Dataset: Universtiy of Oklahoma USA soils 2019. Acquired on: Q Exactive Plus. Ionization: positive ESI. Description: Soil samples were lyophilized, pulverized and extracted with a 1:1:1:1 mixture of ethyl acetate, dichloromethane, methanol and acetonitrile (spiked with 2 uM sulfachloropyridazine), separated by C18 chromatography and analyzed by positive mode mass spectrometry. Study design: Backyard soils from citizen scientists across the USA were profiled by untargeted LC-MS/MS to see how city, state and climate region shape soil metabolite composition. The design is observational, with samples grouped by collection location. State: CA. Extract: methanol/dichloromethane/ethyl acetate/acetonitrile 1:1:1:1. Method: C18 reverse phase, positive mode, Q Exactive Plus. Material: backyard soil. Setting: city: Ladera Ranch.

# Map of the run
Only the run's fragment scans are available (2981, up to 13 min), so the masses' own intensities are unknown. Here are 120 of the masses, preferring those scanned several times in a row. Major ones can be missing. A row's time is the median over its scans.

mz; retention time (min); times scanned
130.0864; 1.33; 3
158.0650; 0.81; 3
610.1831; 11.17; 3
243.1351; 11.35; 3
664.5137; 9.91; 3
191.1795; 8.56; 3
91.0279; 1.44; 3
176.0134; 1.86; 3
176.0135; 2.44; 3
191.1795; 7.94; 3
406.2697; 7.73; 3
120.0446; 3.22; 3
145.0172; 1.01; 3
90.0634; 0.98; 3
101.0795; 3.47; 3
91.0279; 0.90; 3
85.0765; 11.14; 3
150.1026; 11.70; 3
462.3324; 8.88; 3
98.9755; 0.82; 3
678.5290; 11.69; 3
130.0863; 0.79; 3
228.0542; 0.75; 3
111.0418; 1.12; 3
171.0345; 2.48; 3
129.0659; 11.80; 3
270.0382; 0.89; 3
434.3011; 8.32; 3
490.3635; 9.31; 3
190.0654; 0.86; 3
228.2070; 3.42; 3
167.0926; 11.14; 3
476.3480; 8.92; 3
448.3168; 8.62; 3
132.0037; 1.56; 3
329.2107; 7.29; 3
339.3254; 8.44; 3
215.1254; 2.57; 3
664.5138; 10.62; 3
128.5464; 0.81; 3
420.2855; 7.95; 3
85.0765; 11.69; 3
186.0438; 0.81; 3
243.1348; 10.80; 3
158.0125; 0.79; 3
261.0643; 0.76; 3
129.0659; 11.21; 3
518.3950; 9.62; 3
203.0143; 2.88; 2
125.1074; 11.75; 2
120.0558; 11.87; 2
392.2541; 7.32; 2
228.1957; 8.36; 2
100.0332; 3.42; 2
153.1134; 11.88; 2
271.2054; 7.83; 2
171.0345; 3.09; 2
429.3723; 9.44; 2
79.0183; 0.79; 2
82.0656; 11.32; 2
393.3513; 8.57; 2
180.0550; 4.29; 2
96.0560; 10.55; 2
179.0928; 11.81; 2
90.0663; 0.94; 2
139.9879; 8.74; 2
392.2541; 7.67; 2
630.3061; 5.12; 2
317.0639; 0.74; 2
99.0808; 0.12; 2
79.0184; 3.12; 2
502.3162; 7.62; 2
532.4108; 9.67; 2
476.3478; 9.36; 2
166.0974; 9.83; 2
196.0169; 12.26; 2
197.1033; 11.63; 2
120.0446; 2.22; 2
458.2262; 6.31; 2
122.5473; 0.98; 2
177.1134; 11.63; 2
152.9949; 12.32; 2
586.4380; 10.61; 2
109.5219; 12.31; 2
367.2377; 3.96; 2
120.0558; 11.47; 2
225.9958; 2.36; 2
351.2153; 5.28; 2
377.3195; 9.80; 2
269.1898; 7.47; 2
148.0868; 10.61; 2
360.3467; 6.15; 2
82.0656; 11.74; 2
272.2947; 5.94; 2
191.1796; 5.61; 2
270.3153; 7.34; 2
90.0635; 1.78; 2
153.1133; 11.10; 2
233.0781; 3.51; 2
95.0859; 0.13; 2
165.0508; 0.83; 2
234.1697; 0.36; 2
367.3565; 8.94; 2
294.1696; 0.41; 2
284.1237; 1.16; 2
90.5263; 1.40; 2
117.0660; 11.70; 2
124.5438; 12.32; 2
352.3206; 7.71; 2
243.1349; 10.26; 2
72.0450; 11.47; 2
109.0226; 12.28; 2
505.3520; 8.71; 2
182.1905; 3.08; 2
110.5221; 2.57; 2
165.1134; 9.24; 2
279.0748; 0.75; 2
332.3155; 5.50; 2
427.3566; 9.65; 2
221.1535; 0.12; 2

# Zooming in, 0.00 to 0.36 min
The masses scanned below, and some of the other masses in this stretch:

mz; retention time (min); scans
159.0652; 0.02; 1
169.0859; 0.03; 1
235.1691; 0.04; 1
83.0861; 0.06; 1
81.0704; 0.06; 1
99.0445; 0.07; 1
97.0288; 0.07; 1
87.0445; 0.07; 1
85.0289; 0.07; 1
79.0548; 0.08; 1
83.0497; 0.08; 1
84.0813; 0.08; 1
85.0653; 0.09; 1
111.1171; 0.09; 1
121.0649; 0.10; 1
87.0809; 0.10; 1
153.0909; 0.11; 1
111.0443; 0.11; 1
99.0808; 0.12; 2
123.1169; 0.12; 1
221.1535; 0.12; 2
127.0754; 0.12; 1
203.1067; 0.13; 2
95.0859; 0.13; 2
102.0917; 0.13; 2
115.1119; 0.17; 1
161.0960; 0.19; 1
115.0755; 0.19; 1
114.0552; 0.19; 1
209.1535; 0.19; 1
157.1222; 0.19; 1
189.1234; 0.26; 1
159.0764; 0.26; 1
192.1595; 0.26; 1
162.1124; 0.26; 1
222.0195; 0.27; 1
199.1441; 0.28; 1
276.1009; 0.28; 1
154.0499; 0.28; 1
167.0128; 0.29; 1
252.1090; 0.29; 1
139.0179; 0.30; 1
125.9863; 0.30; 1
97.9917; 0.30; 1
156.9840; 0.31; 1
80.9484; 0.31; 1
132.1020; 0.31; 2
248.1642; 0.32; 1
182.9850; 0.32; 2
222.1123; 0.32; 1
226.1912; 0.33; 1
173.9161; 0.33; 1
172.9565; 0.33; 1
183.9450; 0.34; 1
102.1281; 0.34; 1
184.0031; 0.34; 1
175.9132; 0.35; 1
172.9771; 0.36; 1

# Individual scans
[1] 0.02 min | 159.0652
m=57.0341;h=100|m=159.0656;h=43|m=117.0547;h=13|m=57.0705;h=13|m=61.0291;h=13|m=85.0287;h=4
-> Composition C7H11O4+; not identified further. Estimated probability 1.00.
Peaks: 57.0341 C3H5O+ (loss of C4H6O3) | 57.0705 C4H9+ (loss of C3H2O4) | 61.0291 C2H5O2+ (loss of C5H6O2) | 85.0287 C4H5O2+ (loss of C3H6O2) | 117.0547 C5H9O3+ (loss of C2H2O) | 159.0656 C7H11O4+ (precursor)

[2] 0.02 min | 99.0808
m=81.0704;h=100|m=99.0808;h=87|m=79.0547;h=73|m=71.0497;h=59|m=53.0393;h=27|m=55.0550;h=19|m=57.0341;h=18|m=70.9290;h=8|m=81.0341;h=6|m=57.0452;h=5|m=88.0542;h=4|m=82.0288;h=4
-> Likely formula C6H10O ([M+H]+, ion C6H11O+). Estimated probability 0.97. Likely class: Organooxygen compounds.
Peaks: 53.0393 C4H5+ (loss of C2H6O) | 55.0550 C4H7+ (loss of C2H4O) | 57.0341 C3H5O+ (loss of C3H6) | 71.0497 C4H7O+ (loss of C2H4) | 81.0704 C6H9+ (loss of H2O) | 99.0808 C6H11O+ (precursor)
Ranked candidates for C6H10O [M+H]+: hexenal, CCCC=CC=O 0.32 | Cyclohexanone, O=C1CCCCC1 0.13 | 4-hexen-3-one, CC=CC(=O)CC 0.04 | not listed 0.51

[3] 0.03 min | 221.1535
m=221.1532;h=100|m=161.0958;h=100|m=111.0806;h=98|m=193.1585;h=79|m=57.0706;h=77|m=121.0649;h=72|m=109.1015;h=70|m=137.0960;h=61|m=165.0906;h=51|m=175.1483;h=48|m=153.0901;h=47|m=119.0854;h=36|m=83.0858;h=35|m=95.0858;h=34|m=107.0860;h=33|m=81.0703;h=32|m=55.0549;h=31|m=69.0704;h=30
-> Composition C14H21O2+; not identified further. Estimated probability 1.00.
Peaks: 55.0549 C4H7+ (loss of C10H14O2) | 57.0706 C4H9+ (loss of C10H12O2) | 69.0704 C5H9+ (loss of C9H12O2) | 81.0703 C6H9+ (loss of C8H12O2) | 83.0858 C6H11+ (loss of C8H10O2) | 95.0858 C7H11+ (loss of C7H10O2) | 107.0860 C8H11+ (loss of C6H10O2) | 109.1015 C8H13+ (loss of C6H8O2) | 111.0806 C7H11O+ (loss of C7H10O) | 119.0854 C9H11+ (loss of C5H10O2) | 121.0649 C8H9O+ (loss of C6H12O) | 137.0960 C9H13O+ (loss of C5H8O) | 161.0958 C11H13O+ (loss of C3H8O) | 165.0906 C10H13O2+ (loss of C4H8) | 175.1483 C13H19+ (loss of CH2O2) | 193.1585 C13H21O+ (loss of CO) | 221.1532 C14H21O2+ (precursor)

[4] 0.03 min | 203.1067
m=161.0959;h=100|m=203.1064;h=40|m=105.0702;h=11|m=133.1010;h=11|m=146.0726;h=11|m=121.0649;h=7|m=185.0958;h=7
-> Composition C13H15O2+; not identified further. Estimated probability 1.00.
Peaks: 105.0702 C8H9+ (loss of C5H6O2) | 121.0649 C8H9O+ (loss of C5H6O) | 133.1010 C10H13+ (loss of C3H2O2) | 146.0726 C10H10O+• | 161.0959 C11H13O+ (loss of C2H2O) | 185.0958 C13H13O+ (loss of H2O) | 203.1064 C13H15O2+ (precursor)

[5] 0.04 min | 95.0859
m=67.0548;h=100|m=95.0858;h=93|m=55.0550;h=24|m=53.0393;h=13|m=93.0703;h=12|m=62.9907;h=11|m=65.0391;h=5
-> Composition C7H11+; not identified further. Estimated probability 1.00.
Peaks: 53.0393 C4H5+ (loss of C3H6) | 55.0550 C4H7+ (loss of C3H4) | 65.0391 C5H5+ (loss of C2H6) | 67.0548 C5H7+ (loss of C2H4) | 95.0858 C7H11+ (precursor)
Ranked candidates for C7H12O [M+H-H2O]+: 2E,4Z-Heptadien-1-ol, CCC=CC=CCO 0.13 | not listed 0.87

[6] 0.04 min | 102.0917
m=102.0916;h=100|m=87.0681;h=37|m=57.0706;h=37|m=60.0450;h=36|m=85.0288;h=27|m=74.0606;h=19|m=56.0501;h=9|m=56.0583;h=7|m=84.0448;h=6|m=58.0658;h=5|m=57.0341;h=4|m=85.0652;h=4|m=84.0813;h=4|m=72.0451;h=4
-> Composition C5H12NO+; not identified further. Estimated probability 1.00.
Peaks: 56.0501 C3H6N+ (loss of C2H6O) | 57.0341 C3H5O+ (loss of C2H7N) | 57.0706 C4H9+ (loss of CH3NO) | 58.0658 C3H8N+ (loss of C2H4O) | 60.0450 C2H6NO+ (loss of C3H6) | 72.0451 C3H6NO+ (loss of C2H6) | 74.0606 C3H8NO+ (loss of C2H4) | 84.0813 C5H10N+ (loss of H2O) | 85.0652 C5H9O+ (loss of NH3) | 102.0916 C5H12NO+ (precursor)

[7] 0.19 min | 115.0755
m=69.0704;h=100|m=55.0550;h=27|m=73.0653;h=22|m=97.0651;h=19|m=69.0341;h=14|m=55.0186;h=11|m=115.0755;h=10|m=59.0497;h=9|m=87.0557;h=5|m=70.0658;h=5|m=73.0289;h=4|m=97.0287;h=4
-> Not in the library, but it fragments like Mevalolactone (CC1(O)CCOC(=O)C1) offset by -15.9949 = -O. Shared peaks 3, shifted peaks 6. So [M+H]+ of C6H10O2. Reads as one oxygen fewer (a deoxy form). The formula is firmer than the structure.
Peaks: 55.0550 C4H7+ (loss of C2H4O2) | 59.0497 C3H7O+ (loss of C3H4O) | 69.0341 C4H5O+ (loss of C2H6O) | 69.0704 C5H9+ (loss of CH2O2) | 73.0653 C4H9O+ (loss of C2H2O) | 97.0651 C6H9O+ (loss of H2O) | 115.0755 C6H11O2+ (precursor)

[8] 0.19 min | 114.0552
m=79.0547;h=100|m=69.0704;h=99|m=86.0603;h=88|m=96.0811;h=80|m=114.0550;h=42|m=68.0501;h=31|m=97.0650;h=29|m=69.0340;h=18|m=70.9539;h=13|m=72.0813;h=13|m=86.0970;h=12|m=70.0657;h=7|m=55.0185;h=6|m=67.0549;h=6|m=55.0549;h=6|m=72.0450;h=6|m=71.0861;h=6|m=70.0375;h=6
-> Likely formula C5H7NO2 ([M+H]+, ion C5H8NO2+).

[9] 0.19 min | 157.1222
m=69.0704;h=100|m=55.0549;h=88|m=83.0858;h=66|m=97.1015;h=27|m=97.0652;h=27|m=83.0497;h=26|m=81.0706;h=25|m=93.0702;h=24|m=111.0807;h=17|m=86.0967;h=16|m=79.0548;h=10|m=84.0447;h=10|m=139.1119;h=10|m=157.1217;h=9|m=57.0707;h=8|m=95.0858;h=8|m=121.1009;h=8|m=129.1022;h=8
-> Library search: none. No confident formula. Mass differences fit C2H6O to 111.0807, C2H4O2 to 97.1015. By mass alone: 139.1119 C9H15O+, 129.1022 C6H13N2O+, 111.0807 C7H11O+, 97.1015 C7H13+, 97.0652 C6H9O+, 95.0858 C7H11+, 86.0967 C5H12N+, 84.0447 C4H6NO+, 83.0858 C6H11+, 83.0497 C5H7O+, 81.0706 C6H9+, 69.0704 C5H9+, 55.0549 C4H7+.

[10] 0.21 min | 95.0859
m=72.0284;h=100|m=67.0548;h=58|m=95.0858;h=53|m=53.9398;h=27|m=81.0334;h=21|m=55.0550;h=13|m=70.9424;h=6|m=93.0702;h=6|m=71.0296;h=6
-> Tentative composition C7H11+.

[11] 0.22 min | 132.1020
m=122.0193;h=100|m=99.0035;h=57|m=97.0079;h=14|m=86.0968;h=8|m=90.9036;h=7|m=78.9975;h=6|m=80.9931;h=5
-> Composition C6H14NO2+; not identified further. Some main peaks are unassigned, so the spectrum may be mixed.

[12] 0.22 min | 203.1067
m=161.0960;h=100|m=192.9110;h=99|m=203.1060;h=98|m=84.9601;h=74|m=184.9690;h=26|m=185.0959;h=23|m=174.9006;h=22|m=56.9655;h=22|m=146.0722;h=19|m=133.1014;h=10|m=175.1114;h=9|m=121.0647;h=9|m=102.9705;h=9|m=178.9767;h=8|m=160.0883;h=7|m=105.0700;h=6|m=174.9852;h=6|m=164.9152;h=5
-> Tentative composition C13H15O2+. This scan alone may not settle the call. Some main peaks are unassigned, so the spectrum may be mixed.

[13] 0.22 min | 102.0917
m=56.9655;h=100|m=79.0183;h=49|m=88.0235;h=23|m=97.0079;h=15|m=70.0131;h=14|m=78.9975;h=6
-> Tentative composition C5H12NO+. This spectrum alone may not be enough to confirm it. Some main peaks are unassigned, so the spectrum may be mixed.

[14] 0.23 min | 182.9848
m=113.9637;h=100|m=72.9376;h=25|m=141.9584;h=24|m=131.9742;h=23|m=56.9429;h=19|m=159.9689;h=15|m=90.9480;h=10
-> Reads as inorganic or metal-containing ion. Estimated probability 0.80.

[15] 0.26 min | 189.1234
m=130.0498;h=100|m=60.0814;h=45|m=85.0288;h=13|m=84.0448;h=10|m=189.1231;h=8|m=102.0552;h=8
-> Composition C8H17N2O3+; not identified further. Estimated probability 1.00.
Peaks: 60.0814 C3H10N+ (loss of C5H7NO3) | 84.0448 C4H6NO+ (loss of C4H11NO2) | 85.0288 C4H5O2+ (loss of C4H12N2O) | 102.0552 C4H8NO2+ (loss of C4H9NO) | 130.0498 C5H8NO3+ (loss of C3H9N) | 189.1231 C8H17N2O3+ (precursor)

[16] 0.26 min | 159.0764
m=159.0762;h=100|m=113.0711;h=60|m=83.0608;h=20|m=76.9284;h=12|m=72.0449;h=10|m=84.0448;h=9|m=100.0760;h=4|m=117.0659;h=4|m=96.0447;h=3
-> [M+H]+ of 5-hydroxyectoine (C6H10N2O3); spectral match. CC1=NC(C(=O)O)C(O)CN1 A positional isomer or stereoisomer could give the same spectrum. (Organic acids and derivatives > Carboxylic acids and derivatives).
Peaks: 72.0449 C3H6NO+ (loss of C3H5NO2) | 83.0608 C4H7N2+ (loss of C2H4O3) | 84.0448 C4H6NO+ (loss of C2H5NO2) | 96.0447 C5H6NO+ (loss of CH5NO2) | 113.0711 C5H9N2O+ (loss of CH2O2) | 117.0659 C4H9N2O2+ (loss of C2H2O) | 159.0762 C6H11N2O3+ (precursor)

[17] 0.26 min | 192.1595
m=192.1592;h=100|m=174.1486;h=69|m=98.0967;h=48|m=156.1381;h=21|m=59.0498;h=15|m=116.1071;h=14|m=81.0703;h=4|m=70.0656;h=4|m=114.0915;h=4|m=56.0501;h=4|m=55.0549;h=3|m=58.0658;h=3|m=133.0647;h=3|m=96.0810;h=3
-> Putatively Triisopropanolamine (C9H21NO3, [M+H]+): C(C(C)O)N(CC(C)O)CC(C)O.
Peaks: 59.0498 C3H7O+ (loss of C6H15NO2) | 81.0703 C6H9+ | 96.0810 C6H10N+ | 98.0967 C6H12N+ | 114.0915 C6H12NO+ | 116.1071 C6H14NO+ (loss of C3H8O2) | 156.1381 C9H18NO+ (loss of 2 H2O) | 174.1486 C9H20NO2+ (loss of H2O) | 192.1592 C9H22NO3+ (precursor)

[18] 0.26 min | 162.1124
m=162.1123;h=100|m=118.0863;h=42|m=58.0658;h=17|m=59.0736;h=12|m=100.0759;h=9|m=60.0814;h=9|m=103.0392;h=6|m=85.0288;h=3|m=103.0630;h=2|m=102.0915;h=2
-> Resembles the [M]+ spectrum of Serine betaine (C[N+](C)(C)C(CO)C(=O)O, m/z 148.0968); the precursor differs by +CH2. 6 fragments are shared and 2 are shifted. Ion formula C7H16NO3+. Most simply one more CH2 (methylated form or homolog), position undetermined. The link is tentative.
Peaks: 58.0658 C3H8N+ (loss of C4H8O3) | 60.0814 C3H10N+ (loss of C4H6O3) | 100.0759 C5H10NO+ (loss of C2H6O2) | 102.0915 C5H12NO+ (loss of C2H4O2) | 118.0863 C5H12NO2+ (loss of C2H4O) | 162.1123 C7H16NO3+ (precursor)

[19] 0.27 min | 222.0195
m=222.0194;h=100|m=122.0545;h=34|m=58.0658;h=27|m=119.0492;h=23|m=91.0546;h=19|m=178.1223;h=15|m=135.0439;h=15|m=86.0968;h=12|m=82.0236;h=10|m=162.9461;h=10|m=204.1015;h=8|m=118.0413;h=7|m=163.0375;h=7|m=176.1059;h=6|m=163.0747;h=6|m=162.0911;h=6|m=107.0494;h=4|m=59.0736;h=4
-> Tentative composition C5H13KNO4S+. This spectrum alone may not be enough to confirm it.

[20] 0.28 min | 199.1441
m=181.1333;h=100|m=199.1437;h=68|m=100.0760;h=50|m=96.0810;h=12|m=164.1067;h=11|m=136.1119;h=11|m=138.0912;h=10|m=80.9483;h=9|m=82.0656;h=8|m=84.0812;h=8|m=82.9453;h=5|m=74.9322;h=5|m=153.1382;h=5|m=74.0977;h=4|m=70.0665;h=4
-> Composition C10H19N2O2+; not identified further. Estimated probability 0.96.
Peaks: 82.0656 C5H8N+ (loss of C5H11NO2) | 84.0812 C5H10N+ (loss of C5H9NO2) | 96.0810 C6H10N+ (loss of C4H9NO2) | 100.0760 C5H10NO+ (loss of C5H9NO) | 136.1119 C9H14N+ (loss of CH5NO2) | 138.0912 C8H12NO+ (loss of C2H7NO) | 153.1382 C9H17N2+ (loss of CH2O2) | 164.1067 C10H14NO+ (loss of H2O + NH3) | 181.1333 C10H17N2O+ (loss of H2O) | 199.1437 C10H19N2O2+ (precursor)

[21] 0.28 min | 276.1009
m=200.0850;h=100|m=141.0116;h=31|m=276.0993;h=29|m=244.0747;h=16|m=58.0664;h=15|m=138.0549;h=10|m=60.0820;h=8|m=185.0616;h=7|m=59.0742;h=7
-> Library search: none. Candidate ion formulas, none certain: C10H18N3O4S+ 0.47. Mass differences fit CH4O to 244.0747. By mass alone: 138.0549 C7H8NO2+.

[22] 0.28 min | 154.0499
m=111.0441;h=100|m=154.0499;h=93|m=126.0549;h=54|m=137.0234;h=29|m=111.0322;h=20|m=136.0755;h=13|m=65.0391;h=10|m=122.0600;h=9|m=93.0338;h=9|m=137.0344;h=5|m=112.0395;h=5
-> [M+H]+ of C7H7NO3; best candidate, uncertain: 3,4-Dihydroxybenzamide, NC(=O)c1ccc(O)c(O)c1. Estimated probability 0.67.
Peaks: 65.0391 C5H5+ (loss of C2H3NO3) | 93.0338 C6H5O+ (loss of CH3NO2) | 111.0322 C5H5NO2+• | 111.0441 C6H7O2+ (loss of HNCO) | 112.0395 C5H6NO2+ (loss of C2H2O) | 126.0549 C6H8NO2+ (loss of CO) | 137.0234 C7H5O3+ (loss of NH3) | 154.0499 C7H8NO3+ (precursor)
Ranked candidates for C7H7NO3 [M+H]+: 3,4-Dihydroxybenzamide, NC(=O)c1ccc(O)c(O)c1 0.67 | not listed 0.33

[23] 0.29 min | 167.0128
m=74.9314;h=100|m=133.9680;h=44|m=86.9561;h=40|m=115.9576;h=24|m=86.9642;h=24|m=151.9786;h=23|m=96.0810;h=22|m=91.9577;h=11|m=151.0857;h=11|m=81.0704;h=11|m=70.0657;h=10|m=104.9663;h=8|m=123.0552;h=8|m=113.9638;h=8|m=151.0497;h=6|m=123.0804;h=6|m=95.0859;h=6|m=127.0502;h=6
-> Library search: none. No confident formula.

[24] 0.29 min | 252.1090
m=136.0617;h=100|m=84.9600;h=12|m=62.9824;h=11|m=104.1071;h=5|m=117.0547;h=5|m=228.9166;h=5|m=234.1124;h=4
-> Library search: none. Candidate ion formulas, none certain: C10H14N5O3+ 0.44. By mass alone: 136.0617 C5H6N5+, 104.1071 C5H14NO+.

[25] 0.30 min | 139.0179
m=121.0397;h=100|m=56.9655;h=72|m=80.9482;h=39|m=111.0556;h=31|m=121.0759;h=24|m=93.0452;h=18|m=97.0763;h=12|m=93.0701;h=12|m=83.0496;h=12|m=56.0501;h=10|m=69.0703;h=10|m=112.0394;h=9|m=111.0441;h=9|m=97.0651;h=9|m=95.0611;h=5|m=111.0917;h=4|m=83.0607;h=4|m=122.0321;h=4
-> Reads as calcium adduct ion (CaC4H7N2O+). This scan alone may not settle the call. Estimated probability 0.90.

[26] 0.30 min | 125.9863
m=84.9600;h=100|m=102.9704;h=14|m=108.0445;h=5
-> Reads as calcium adduct ion (CaC3H4NO2+). Estimated probability 0.65.

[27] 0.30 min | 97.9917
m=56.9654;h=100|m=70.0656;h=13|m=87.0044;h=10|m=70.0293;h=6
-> Reads as inorganic or metal-containing ion. Estimated probability 0.80.

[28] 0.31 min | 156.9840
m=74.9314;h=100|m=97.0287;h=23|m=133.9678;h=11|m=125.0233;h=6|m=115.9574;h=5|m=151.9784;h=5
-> Reads as inorganic or metal-containing ion. Estimated probability 0.80.

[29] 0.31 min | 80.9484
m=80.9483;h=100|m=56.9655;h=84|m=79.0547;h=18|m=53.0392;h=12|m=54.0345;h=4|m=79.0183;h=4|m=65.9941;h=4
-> Reads as inorganic or metal-containing ion. This scan alone may not settle the call. Estimated probability 0.78.

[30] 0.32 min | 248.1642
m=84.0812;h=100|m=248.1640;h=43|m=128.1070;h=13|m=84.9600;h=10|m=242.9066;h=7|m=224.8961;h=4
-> Likely formula C15H21NO2 ([M+H]+, ion C15H22NO2+). Estimated probability 0.89.
Peaks: 84.0812 C5H10N+ (loss of C10H12O2) | 128.1070 C7H14NO+ (loss of C8H8O) | 248.1640 C15H22NO2+ (precursor)
Ranked candidates for C15H21NO2 [M+H]+: Ethylphenidate, CCOC(=O)C(c1ccccc1)C1CCCCN1 0.21 | not listed 0.79

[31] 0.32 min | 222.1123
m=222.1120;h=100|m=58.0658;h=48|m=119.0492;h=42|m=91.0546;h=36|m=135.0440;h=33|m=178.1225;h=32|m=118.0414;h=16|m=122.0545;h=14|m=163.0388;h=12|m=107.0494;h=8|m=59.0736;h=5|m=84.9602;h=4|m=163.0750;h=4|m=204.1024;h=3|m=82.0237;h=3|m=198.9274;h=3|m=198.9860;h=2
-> Composition C12H16NO3+; not identified further. Estimated probability 1.00.
Peaks: 58.0658 C3H8N+ (loss of C9H8O3) | 91.0546 C7H7+ (loss of C5H9NO3) | 107.0494 C7H7O+ (loss of C5H9NO2) | 118.0414 C8H6O+• | 119.0492 C8H7O+ (loss of C4H9NO2) | 135.0440 C8H7O2+ (loss of C4H9NO) | 163.0388 C9H7O3+ (loss of C3H9N) | 163.0750 C10H11O2+ (loss of C2H5NO) | 178.1225 C11H16NO+ (loss of CO2) | 204.1024 C12H14NO2+ (loss of H2O) | 222.1120 C12H16NO3+ (precursor)

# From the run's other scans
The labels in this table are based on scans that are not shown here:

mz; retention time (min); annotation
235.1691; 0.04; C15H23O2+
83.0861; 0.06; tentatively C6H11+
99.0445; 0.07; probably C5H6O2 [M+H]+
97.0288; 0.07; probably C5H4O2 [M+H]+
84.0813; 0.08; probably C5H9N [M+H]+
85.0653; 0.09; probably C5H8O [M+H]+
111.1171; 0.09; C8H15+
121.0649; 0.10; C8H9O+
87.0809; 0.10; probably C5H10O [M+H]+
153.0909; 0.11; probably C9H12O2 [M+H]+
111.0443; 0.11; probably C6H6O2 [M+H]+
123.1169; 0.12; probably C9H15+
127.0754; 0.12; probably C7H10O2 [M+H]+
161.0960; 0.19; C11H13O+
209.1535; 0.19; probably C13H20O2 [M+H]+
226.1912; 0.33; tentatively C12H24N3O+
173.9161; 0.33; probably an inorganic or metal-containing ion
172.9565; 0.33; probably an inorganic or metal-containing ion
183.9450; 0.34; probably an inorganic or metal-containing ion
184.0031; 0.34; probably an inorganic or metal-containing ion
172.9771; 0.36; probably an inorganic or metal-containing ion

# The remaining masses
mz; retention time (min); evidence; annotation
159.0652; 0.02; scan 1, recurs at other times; C7H11O4+ (perhaps background, or a peak's tail)
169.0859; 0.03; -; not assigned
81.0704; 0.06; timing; probably [M+H-H2O]+ of the molecule that gives 99.0808 (C6H10O)
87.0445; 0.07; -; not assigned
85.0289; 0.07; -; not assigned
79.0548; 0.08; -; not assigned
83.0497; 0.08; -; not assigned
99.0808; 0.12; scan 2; probably C6H10O [M+H]+
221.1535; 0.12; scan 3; C14H21O2+
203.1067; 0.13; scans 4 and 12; C13H15O2+
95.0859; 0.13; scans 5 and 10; C7H11+
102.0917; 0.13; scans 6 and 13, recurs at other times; C5H12NO+ (perhaps background, or a peak's tail)
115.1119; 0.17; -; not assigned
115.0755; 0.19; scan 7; probably C6H10O2 [M+H]+
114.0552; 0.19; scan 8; probably C5H7NO2 [M+H]+
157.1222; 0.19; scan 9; not assigned
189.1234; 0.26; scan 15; C8H17N2O3+
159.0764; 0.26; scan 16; putatively 5-hydroxyectoine, C6H10N2O3 [M+H]+
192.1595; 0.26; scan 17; putatively Triisopropanolamine, C9H21NO3 [M+H]+, usually a lab contaminant
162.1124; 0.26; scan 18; C7H16NO3+
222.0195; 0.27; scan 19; tentatively C5H13KNO4S+
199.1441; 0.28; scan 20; C10H19N2O2+
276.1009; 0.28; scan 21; not assigned
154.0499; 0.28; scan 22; tentatively 3,4-Dihydroxybenzamide, C7H7NO3 [M+H]+
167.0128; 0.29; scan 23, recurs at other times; not assigned (perhaps background, or a peak's tail)
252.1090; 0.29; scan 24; not assigned
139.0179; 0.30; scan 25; probably a calcium adduct ion
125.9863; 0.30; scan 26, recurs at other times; probably a calcium adduct ion (perhaps background, or a peak's tail)
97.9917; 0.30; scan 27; probably an inorganic or metal-containing ion
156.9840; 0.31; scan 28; probably an inorganic or metal-containing ion
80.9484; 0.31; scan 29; probably an inorganic or metal-containing ion
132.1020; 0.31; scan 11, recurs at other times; probably C6H14NO2+ (the spectrum may be mixed) (perhaps background, or a peak's tail)
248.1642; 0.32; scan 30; probably C15H21NO2 [M+H]+
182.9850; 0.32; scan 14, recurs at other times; probably an inorganic or metal-containing ion (perhaps background, or a peak's tail)
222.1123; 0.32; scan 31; C12H16NO3+
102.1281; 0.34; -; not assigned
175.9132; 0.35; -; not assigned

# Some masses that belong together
- At 0.12 min, 2 masses probably come from one molecule, C6H10O: 99.0808 [M+H]+ and 81.0704 [M+H-H2O]+.